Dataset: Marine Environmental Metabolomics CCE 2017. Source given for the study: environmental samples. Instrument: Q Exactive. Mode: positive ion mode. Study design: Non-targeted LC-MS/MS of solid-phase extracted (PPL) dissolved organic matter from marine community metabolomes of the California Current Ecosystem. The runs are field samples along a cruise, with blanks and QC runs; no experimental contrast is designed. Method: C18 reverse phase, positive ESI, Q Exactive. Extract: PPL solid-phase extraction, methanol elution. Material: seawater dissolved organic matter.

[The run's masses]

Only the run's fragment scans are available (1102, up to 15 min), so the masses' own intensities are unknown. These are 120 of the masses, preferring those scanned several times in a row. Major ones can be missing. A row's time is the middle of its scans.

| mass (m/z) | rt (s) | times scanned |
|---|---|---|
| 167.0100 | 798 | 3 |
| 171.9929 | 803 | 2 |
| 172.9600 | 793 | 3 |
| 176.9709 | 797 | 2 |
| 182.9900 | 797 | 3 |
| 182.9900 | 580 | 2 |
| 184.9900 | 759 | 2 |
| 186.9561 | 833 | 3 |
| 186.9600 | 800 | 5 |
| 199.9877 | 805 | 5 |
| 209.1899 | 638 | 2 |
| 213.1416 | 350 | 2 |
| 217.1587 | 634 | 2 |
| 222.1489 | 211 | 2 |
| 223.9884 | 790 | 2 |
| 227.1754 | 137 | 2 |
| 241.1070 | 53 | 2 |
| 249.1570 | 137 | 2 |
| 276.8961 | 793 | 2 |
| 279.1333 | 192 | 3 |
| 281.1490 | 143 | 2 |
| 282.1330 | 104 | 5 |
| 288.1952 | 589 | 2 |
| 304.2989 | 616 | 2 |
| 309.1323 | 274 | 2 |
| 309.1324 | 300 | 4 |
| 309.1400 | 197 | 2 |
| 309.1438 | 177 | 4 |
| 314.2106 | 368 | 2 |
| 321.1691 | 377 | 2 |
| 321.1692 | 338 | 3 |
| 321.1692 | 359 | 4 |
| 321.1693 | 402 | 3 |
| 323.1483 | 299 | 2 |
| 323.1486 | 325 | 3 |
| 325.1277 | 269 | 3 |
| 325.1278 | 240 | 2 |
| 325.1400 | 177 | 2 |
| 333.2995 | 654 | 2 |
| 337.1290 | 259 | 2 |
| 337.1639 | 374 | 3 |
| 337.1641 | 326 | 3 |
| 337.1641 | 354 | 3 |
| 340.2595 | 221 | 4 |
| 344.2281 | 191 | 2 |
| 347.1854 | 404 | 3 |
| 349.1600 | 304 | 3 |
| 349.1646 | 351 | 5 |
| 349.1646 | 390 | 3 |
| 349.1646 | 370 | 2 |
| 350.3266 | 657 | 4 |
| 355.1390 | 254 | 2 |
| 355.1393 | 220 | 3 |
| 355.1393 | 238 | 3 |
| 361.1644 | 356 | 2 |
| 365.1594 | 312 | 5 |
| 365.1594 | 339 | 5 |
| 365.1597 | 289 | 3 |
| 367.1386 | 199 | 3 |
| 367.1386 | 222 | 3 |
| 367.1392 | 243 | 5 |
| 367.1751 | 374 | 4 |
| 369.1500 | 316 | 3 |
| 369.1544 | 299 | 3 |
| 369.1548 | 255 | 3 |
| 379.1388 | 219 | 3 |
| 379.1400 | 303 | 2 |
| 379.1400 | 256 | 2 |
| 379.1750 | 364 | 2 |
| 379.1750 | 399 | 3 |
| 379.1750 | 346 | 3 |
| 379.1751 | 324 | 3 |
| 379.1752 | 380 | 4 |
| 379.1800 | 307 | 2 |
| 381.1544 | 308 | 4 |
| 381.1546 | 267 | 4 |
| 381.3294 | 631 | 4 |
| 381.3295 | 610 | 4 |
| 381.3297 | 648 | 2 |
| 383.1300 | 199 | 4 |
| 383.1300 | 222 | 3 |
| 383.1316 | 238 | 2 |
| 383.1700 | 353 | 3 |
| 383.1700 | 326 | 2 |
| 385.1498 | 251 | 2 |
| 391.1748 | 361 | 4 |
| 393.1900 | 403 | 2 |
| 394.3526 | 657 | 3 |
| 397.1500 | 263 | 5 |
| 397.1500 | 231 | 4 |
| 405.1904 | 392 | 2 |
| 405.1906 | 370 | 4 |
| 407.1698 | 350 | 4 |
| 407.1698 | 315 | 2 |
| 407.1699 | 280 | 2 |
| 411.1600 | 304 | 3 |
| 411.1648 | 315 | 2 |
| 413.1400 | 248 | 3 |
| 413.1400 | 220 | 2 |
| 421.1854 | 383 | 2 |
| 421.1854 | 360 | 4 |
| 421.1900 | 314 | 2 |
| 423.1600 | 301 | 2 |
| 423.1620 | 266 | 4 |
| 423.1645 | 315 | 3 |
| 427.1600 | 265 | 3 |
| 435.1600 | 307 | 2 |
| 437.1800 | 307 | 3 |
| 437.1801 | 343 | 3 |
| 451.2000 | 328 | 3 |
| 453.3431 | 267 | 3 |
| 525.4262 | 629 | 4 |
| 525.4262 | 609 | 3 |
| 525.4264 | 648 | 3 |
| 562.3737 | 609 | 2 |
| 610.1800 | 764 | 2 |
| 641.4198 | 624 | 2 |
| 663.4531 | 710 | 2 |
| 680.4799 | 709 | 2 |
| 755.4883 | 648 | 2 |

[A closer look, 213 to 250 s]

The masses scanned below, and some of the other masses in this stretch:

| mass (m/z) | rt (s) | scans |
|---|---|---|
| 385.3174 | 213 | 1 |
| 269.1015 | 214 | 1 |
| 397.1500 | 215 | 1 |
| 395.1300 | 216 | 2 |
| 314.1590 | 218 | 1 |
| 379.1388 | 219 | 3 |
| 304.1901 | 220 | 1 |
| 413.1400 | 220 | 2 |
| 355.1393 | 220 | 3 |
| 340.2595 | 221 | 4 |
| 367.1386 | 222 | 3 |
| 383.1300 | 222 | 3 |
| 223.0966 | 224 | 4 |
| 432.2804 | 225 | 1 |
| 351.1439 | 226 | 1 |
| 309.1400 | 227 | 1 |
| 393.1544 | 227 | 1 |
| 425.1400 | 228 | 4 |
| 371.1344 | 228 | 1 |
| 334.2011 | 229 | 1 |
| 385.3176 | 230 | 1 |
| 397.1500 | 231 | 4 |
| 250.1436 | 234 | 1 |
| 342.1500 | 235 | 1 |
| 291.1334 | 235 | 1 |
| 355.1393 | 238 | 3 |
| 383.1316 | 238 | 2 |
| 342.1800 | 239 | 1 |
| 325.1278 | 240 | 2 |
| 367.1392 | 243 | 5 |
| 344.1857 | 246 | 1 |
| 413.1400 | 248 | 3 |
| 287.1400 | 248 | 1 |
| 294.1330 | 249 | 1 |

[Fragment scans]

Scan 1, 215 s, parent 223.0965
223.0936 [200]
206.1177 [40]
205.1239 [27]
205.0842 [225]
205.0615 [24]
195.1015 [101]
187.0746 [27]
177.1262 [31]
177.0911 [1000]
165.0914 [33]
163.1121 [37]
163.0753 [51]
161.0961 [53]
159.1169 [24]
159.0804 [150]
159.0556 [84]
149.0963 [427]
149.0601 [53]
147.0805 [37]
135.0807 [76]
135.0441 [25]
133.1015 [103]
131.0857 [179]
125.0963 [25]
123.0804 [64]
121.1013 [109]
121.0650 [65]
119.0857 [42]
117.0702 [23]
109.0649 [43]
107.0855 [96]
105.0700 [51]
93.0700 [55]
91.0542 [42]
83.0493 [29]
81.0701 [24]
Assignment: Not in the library, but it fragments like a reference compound (CC(C(=O)O)=C1CCC2(C)CCC(=O)C(C)C2C1=O) offset by -42.0470 = -C3H6. Ion C12H15O4+, neutral C12H14O4. Treat the relationship as a lead only.
Annotated peaks: 195.1015: C11H15O3+ (CO lost); 187.0746: C12H11O2+ (2 H2O lost); 177.0911: C11H13O2+ (CH2O2 lost); 163.0753: C10H11O2+ (C2H4O2 lost); 161.0961: C11H13O+ (CH2O3 lost); 159.0804: C11H11O+ (CH2O2 + H2O lost); 149.0963: C10H13O+ (C2H2O3 lost); 149.0601: C9H9O2+ (C3H6O2 lost); 147.0805: C10H11O+ (C2H4O3 lost); 135.0807: C9H11O+ (C3H4O3 lost); 135.0441: C8H7O2+ (C4H8O2 lost); 133.1015: C10H13+ (C2H2O4 lost); 131.0857: C10H11+ (C2H4O4 lost); 123.0804: C8H11O+ (C4H4O3 lost); 121.1013: C9H13+ (C3H2O4 lost); 121.0650: C8H9O+ (C4H6O3 lost); 119.0857: C9H11+ (C3H4O4 lost); 117.0702: C9H9+ (C3H6O4 lost); 109.0649: C7H9O+ (C5H6O3 lost); 107.0855: C8H11+ (C4H4O4 lost); 105.0700: C8H9+ (C4H6O4 lost); 93.0700: C7H9+ (C5H6O4 lost); 91.0542: C7H7+ (C5H8O4 lost); 83.0493: C5H7O+ (C7H8O3 lost); 81.0701: C6H9+ (C6H6O4 lost)

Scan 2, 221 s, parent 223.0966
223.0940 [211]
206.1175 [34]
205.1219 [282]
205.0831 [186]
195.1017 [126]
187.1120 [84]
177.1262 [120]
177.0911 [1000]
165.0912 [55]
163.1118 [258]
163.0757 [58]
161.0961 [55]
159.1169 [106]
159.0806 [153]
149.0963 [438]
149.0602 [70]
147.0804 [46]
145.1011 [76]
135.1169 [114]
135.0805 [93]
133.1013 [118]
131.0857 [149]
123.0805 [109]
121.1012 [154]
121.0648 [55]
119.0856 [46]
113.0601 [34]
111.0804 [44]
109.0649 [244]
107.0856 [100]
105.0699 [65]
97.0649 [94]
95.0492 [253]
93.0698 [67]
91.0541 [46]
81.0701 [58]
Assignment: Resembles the [M+H]+ spectrum of a known compound (CC(C(=O)O)=C1CCC2(C)CCC(=O)C(C)C2C1=O, m/z 265.1434); the precursor differs by -C3H6. Ion C12H15O4+, neutral C12H14O4. Treat the relationship as a lead only.
Annotated peaks: 223.0940: C12H15O4+ (precursor); 195.1017: C11H15O3+ (CO lost); 177.0911: C11H13O2+ (CH2O2 lost); 163.0757: C10H11O2+ (C2H4O2 lost); 161.0961: C11H13O+ (CH2O3 lost); 159.0806: C11H11O+ (CH2O2 + H2O lost); 149.0963: C10H13O+ (C2H2O3 lost); 149.0602: C9H9O2+ (C3H6O2 lost); 147.0804: C10H11O+ (C2H4O3 lost); 145.1011: C11H13+ (CH2O4 lost); 135.1169: C10H15+ (C2O4 lost); 135.0805: C9H11O+ (C3H4O3 lost); 133.1013: C10H13+ (C2H2O4 lost); 131.0857: C10H11+ (C2H4O4 lost); 123.0805: C8H11O+ (C4H4O3 lost); 121.1012: C9H13+ (C3H2O4 lost); 121.0648: C8H9O+ (C4H6O3 lost); 119.0856: C9H11+ (C3H4O4 lost); 111.0804: C7H11O+ (C5H4O3 lost); 109.0649: C7H9O+ (C5H6O3 lost); 107.0856: C8H11+ (C4H4O4 lost); 105.0699: C8H9+ (C4H6O4 lost); 97.0649: C6H9O+ (C6H6O3 lost); 95.0492: C6H7O+ (C6H8O3 lost); 93.0698: C7H9+ (C5H6O4 lost); 91.0541: C7H7+ (C5H8O4 lost); 81.0701: C6H9+ (C6H6O4 lost)

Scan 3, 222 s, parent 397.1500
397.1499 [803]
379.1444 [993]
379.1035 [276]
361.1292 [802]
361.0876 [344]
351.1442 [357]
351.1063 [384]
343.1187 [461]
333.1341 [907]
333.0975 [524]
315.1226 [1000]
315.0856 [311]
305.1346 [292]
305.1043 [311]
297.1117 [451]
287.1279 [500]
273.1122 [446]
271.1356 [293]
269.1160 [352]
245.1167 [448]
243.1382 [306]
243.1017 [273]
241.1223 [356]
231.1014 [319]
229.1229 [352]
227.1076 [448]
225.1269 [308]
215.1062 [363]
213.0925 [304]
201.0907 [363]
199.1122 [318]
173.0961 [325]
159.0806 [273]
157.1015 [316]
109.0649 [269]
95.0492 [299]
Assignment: Ion C19H25O9+, likely [M+H]+ of C19H24O9; structure open. (p = 0.96).
Annotated peaks: 397.1499: C19H25O9+ (precursor); 361.1292: C19H21O7+ (2 H2O lost); 351.1442: C18H23O7+ (CH2O2 lost); 343.1187: C19H19O6+ (3 H2O lost); 333.1341: C18H21O6+ (CH2O2 + H2O lost); 333.0975: C17H17O7+; 315.1226: C18H19O5+; 315.0856: C17H15O6+; 297.1117: C18H17O4+; 287.1279: C17H19O4+ (C2H6O5 lost); 273.1122: C16H17O4+ (C3H8O5 lost); 245.1167: C15H17O3+ (C4H8O6 lost); 243.1382: C16H19O2+ (C3H6O7 lost); 243.1017: C15H15O3+ (C4H10O6 lost); 241.1223: C16H17O2+ (C3H8O7 lost); 231.1014: C14H15O3+ (C5H10O6 lost); 229.1229: C15H17O2+ (C4H8O7 lost); 227.1076: C15H15O2+ (C4H10O7 lost); 225.1269: C16H17O+ (C3H8O8 lost); 215.1062: C14H15O2+ (C5H10O7 lost); 201.0907: C13H13O2+ (C6H12O7 lost); 199.1122: C14H15O+ (C5H10O8 lost); 173.0961: C12H13O+; 159.0806: C11H11O+; 157.1015: C12H13+; 109.0649: C7H9O+; 95.0492: C6H7O+

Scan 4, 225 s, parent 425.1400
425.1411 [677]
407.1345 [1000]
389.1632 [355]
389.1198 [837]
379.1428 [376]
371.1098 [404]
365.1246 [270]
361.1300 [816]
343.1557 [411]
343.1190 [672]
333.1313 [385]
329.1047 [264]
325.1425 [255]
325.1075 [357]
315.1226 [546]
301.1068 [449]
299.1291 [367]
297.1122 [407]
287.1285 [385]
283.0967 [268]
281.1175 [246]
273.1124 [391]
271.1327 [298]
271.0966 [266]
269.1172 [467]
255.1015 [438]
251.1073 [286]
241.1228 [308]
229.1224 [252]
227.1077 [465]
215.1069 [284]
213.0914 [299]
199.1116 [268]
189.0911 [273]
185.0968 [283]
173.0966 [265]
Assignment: Probably not a sample metabolite as such: calcium adduct ion, CaC15H31NO8S+. (p = 0.70)

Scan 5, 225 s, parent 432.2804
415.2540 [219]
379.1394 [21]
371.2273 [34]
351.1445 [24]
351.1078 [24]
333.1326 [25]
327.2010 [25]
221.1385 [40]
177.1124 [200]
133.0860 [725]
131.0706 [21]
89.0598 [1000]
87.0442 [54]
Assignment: Likely Nonaethylene glycol, OCCOCCOCCOCCOCCOCCOCCOCCOCCO (C18H38O10, [M+NH4]+). (p = 0.88).
Candidates for C18H38O10 [M+NH4]+, with the chance of each: Nonaethylene glycol, OCCOCCOCCOCCOCCOCCOCCOCCOCCO: 0.88; not listed: 0.12
Annotated peaks: 415.2540: C18H39O10+ (NH3 lost); 177.1124: C8H17O4+ (*CCOCCOCCOCCO); 133.0860: C6H13O3+ (*CCOCCOCCO); 89.0598: C4H9O2+ (*CCOCCO); 87.0442: C4H7O2+

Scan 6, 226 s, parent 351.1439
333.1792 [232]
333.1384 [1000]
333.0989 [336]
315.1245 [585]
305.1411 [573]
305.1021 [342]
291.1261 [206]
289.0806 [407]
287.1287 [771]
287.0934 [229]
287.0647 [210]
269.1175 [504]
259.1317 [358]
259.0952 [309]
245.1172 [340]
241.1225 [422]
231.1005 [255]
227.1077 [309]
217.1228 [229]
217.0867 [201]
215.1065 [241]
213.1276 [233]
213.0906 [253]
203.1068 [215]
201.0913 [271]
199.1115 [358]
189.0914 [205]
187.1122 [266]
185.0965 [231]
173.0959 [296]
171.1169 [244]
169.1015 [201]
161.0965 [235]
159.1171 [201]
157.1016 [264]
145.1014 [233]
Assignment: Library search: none. Formula: undetermined. Losses from the precursor: C2H6O to 305.1021, CH2O2 + H2O to 287.1287, C6H10O5 to 189.0914. By mass alone: 171.1169 C13H15+, 169.1015 C13H13+, 159.1171 C12H15+, 157.1016 C12H13+, 145.1014 C11H13+.

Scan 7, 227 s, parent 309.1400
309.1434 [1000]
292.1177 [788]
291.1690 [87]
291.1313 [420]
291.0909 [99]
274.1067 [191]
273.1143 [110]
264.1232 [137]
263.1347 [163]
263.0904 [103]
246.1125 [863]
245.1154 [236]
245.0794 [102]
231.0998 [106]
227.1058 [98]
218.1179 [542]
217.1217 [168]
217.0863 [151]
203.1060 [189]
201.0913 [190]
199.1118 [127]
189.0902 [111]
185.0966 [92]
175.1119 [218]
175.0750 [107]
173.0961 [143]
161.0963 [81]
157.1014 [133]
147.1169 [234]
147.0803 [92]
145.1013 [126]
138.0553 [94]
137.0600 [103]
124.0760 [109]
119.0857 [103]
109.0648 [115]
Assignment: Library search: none. Formula: undetermined. Losses from the precursor: CH2O2 to 263.1347. By mass alone: 157.1014 C12H13+, 145.1013 C11H13+, 138.0553 C7H8NO2+, 124.0760 C7H10NO+, 119.0857 C9H11+, 109.0648 C7H9O+.

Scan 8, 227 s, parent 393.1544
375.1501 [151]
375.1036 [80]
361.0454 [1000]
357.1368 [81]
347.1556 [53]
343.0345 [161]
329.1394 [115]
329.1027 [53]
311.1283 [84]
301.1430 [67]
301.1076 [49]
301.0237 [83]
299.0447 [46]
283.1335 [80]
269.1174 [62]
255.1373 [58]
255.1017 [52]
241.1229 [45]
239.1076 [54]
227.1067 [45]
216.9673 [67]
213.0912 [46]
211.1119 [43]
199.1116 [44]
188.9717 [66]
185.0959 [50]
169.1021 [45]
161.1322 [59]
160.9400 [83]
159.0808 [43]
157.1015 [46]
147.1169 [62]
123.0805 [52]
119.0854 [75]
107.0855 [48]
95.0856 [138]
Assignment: Best ion formula, uncertain: C20H25O8+. Much of the strong signal is not assigned to this ion.

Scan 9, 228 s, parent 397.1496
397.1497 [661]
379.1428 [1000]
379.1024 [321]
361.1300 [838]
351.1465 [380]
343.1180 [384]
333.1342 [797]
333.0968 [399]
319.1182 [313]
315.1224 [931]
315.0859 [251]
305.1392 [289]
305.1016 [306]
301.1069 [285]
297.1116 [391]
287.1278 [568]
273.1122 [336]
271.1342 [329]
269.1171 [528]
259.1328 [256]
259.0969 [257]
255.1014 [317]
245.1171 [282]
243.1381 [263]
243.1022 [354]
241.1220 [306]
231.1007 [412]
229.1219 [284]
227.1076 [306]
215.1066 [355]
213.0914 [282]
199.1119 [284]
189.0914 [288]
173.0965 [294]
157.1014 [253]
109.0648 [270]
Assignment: Ion C19H25O9+, likely [M+H]+ of C19H24O9; structure open. (p = 0.97).
Annotated peaks: 397.1497: C19H25O9+ (precursor); 343.1180: C19H19O6+ (3 H2O lost); 333.1342: C18H21O6+ (CH2O2 + H2O lost); 333.0968: C17H17O7+; 319.1182: C17H19O6+ (C2H6O3 lost); 315.1224: C18H19O5+; 315.0859: C17H15O6+; 305.1392: C17H21O5+ (C2H4O4 lost); 305.1016: C16H17O6+ (C3H8O3 lost); 301.1069: C17H17O5+; 297.1116: C18H17O4+; 287.1278: C17H19O4+ (C2H6O5 lost); 273.1122: C16H17O4+ (C3H8O5 lost); 269.1171: C17H17O3+; 259.1328: C16H19O3+ (C3H6O6 lost); 259.0969: C15H15O4+ (C4H10O5 lost); 255.1014: C16H15O3+; 245.1171: C15H17O3+ (C4H8O6 lost); 243.1381: C16H19O2+ (C3H6O7 lost); 243.1022: C15H15O3+ (C4H10O6 lost); 241.1220: C16H17O2+ (C3H8O7 lost); 229.1219: C15H17O2+ (C4H8O7 lost); 227.1076: C15H15O2+ (C4H10O7 lost); 215.1066: C14H15O2+ (C5H10O7 lost); 213.0914: C14H13O2+ (C5H12O7 lost); 199.1119: C14H15O+ (C5H10O8 lost); 189.0914: C12H13O2+; 173.0965: C12H13O+; 157.1014: C12H13+; 109.0648: C7H9O+

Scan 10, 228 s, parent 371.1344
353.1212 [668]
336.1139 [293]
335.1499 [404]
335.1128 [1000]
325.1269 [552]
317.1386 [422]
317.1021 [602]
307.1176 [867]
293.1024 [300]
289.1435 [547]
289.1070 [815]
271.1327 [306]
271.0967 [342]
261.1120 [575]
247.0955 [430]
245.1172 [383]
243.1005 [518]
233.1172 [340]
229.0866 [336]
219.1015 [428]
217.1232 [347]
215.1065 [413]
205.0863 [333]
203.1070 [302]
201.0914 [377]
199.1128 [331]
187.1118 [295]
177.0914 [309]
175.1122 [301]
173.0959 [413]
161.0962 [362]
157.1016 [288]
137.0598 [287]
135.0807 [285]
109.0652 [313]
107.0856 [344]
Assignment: Ion C17H23O9+, likely [M+H]+ of C17H22O9; structure open. (p = 0.95).
Annotated peaks: 335.1128: C17H19O7+ (2 H2O lost); 317.1021: C17H17O6+ (3 H2O lost); 307.1176: C16H19O6+ (CH2O2 + H2O lost); 293.1024: C15H17O6+ (C2H6O3 lost); 289.1070: C16H17O5+; 271.0967: C16H15O4+; 261.1120: C15H17O4+ (C2H6O5 lost); 245.1172: C15H17O3+ (C2H6O6 lost); 233.1172: C14H17O3+ (C3H6O6 lost); 229.0866: C14H13O3+; 219.1015: C13H15O3+ (C4H8O6 lost); 217.1232: C14H17O2+ (C3H6O7 lost); 215.1065: C14H15O2+ (C3H8O7 lost); 205.0863: C12H13O3+ (C5H10O6 lost); 203.1070: C13H15O2+ (C4H8O7 lost); 201.0914: C13H13O2+ (C4H10O7 lost); 199.1128: C14H15O+ (C3H8O8 lost); 187.1118: C13H15O+ (C4H8O8 lost); 177.0914: C11H13O2+ (C6H10O7 lost); 175.1122: C12H15O+ (C5H8O8 lost); 173.0959: C12H13O+ (C5H10O8 lost); 161.0962: C11H13O+; 157.1016: C12H13+; 137.0598: C8H9O2+; 135.0807: C9H11O+; 109.0652: C7H9O+; 107.0856: C8H11+

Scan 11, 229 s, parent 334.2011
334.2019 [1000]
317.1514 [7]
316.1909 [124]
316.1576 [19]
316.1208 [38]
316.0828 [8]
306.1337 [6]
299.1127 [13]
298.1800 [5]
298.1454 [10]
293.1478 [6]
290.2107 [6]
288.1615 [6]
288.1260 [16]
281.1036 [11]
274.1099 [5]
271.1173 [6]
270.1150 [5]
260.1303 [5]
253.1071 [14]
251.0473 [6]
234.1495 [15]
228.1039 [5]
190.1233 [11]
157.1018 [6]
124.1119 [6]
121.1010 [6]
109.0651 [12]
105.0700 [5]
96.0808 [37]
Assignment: Ion C19H28NO4+, likely [M+H]+ of C19H27NO4; structure open. (p = 0.72).
Annotated peaks: 334.2019: C19H28NO4+ (precursor); 316.1909: C19H26NO3+ (H2O lost); 298.1800: C19H24NO2+ (2 H2O lost); 290.2107: C18H28NO2+ (CO2 lost); 234.1495: C14H20NO2+ (C5H8O2 lost); 190.1233: C12H16NO+ (C7H12O3 lost); 157.1018: C12H13+ (C7H15NO4 lost); 124.1119: C8H14N+; 121.1010: C9H13+; 109.0651: C7H9O+; 105.0700: C8H9+; 96.0808: C6H10N+

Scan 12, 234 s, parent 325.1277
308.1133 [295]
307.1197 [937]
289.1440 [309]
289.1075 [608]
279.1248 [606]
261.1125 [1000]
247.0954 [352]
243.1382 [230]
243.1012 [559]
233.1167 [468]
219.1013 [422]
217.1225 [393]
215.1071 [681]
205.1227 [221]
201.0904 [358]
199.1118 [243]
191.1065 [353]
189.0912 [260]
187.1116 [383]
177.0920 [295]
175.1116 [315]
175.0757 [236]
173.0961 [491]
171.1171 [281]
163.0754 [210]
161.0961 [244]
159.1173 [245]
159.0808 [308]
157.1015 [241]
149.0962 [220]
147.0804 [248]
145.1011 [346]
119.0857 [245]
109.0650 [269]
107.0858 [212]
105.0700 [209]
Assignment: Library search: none. Formula: undetermined. Losses from the precursor: 2 H2O to 289.1075, CH2O2 + H2O to 261.1125, C6H10O5 to 163.0754, C6H8O6 to 149.0962. By mass alone: 171.1171 C13H15+, 159.1173 C12H15+, 157.1015 C12H13+, 149.0962 C10H13O+, 145.1011 C11H13+, 119.0857 C9H11+, 109.0650 C7H9O+, 107.0858 C8H11+, 105.0700 C8H9+.

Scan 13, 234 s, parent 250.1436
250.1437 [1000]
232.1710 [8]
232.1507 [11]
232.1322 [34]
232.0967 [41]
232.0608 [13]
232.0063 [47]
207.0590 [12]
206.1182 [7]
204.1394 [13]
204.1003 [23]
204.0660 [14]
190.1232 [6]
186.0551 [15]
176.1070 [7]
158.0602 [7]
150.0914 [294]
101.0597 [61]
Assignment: The ion is C14H20NO3+. (p = 1.00).
Annotated peaks: 250.1437: C14H20NO3+ (precursor); 204.1394: C13H18NO+ (CH2O2 lost); 150.0914: C9H12NO+ (C5H8O2 lost); 101.0597: C5H9O2+ (C9H11NO lost)

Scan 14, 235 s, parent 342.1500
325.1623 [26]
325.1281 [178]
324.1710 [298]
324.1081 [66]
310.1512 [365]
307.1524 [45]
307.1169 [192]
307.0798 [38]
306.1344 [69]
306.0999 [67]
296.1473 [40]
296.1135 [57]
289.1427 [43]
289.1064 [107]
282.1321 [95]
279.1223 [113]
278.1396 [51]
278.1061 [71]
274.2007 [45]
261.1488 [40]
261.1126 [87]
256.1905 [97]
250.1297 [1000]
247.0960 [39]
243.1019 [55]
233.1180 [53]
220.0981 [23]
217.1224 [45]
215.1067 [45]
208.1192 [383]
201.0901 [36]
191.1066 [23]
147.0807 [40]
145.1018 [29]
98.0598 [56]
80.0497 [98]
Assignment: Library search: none. Formula: undetermined. By mass alone: 98.0598 C5H8NO+, 80.0497 C5H6N+.

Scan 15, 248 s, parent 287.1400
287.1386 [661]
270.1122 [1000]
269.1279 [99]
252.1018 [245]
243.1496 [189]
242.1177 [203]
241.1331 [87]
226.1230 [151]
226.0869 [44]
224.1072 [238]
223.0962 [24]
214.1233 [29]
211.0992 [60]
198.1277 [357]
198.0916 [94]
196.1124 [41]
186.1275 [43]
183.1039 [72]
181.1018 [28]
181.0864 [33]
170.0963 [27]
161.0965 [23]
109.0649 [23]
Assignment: Ion C16H19N2O3+, likely [M+H]+ of C16H18N2O3; structure open. (p = 0.91).
Annotated peaks: 287.1386: C16H19N2O3+ (precursor); 270.1122: C16H16NO3+ (NH3 lost); 269.1279: C16H17N2O2+ (H2O lost); 252.1018: C16H14NO2+ (H2O + NH3 lost); 243.1496: C15H19N2O+ (CO2 lost); 242.1177: C15H16NO2+ (CH3NO lost); 241.1331: C15H17N2O+ (CH2O2 lost); 226.1230: C15H16NO+ (CH3NO2 lost); 226.0869: C14H12NO2+ (C2H7NO lost); 224.1072: C15H14NO+ (CH5NO2 lost); 198.1277: C14H16N+ (C2H3NO3 lost); 198.0916: C13H12NO+ (C3H7NO2 lost); 196.1124: C14H14N+ (C2H5NO3 lost); 186.1275: C13H16N+ (C3H3NO3 lost)

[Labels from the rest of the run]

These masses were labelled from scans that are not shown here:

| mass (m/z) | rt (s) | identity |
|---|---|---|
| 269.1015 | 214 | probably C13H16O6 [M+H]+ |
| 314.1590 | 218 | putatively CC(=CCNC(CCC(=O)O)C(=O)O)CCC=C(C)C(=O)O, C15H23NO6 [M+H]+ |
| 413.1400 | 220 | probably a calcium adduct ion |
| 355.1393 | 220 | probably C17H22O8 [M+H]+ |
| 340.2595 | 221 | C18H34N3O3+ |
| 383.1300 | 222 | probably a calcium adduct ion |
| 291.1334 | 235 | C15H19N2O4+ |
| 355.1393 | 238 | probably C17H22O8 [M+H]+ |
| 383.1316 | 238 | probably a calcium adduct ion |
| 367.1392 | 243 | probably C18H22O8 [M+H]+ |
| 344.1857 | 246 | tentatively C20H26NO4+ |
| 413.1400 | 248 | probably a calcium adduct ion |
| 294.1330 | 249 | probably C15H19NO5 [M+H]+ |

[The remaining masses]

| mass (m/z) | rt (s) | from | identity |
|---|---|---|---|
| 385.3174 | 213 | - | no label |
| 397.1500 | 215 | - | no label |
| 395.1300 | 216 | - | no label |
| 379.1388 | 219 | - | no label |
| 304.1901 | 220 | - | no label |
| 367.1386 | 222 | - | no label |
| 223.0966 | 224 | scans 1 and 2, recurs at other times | probably C12H14O4 [M+H]+ (perhaps background, or a peak's tail) |
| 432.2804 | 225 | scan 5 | likely Nonaethylene glycol, C18H38O10 [M+NH4]+, usually a lab contaminant |
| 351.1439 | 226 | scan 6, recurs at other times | no label (perhaps background, or a peak's tail) |
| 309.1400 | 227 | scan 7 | no label |
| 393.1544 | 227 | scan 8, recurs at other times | tentatively C20H25O8+ (the spectrum may be mixed) (perhaps background, or a peak's tail) |
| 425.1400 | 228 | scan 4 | probably a calcium adduct ion |
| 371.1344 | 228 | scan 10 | probably C17H22O9 [M+H]+ |
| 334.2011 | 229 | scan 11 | probably C19H27NO4 [M+H]+ |
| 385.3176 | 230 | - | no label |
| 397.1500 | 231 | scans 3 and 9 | probably C19H24O9 [M+H]+ |
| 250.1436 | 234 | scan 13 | C14H20NO3+ |
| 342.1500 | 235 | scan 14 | no label |
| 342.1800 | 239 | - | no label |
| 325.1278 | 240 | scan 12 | no label |
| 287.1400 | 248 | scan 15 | probably C16H18N2O3 [M+H]+ |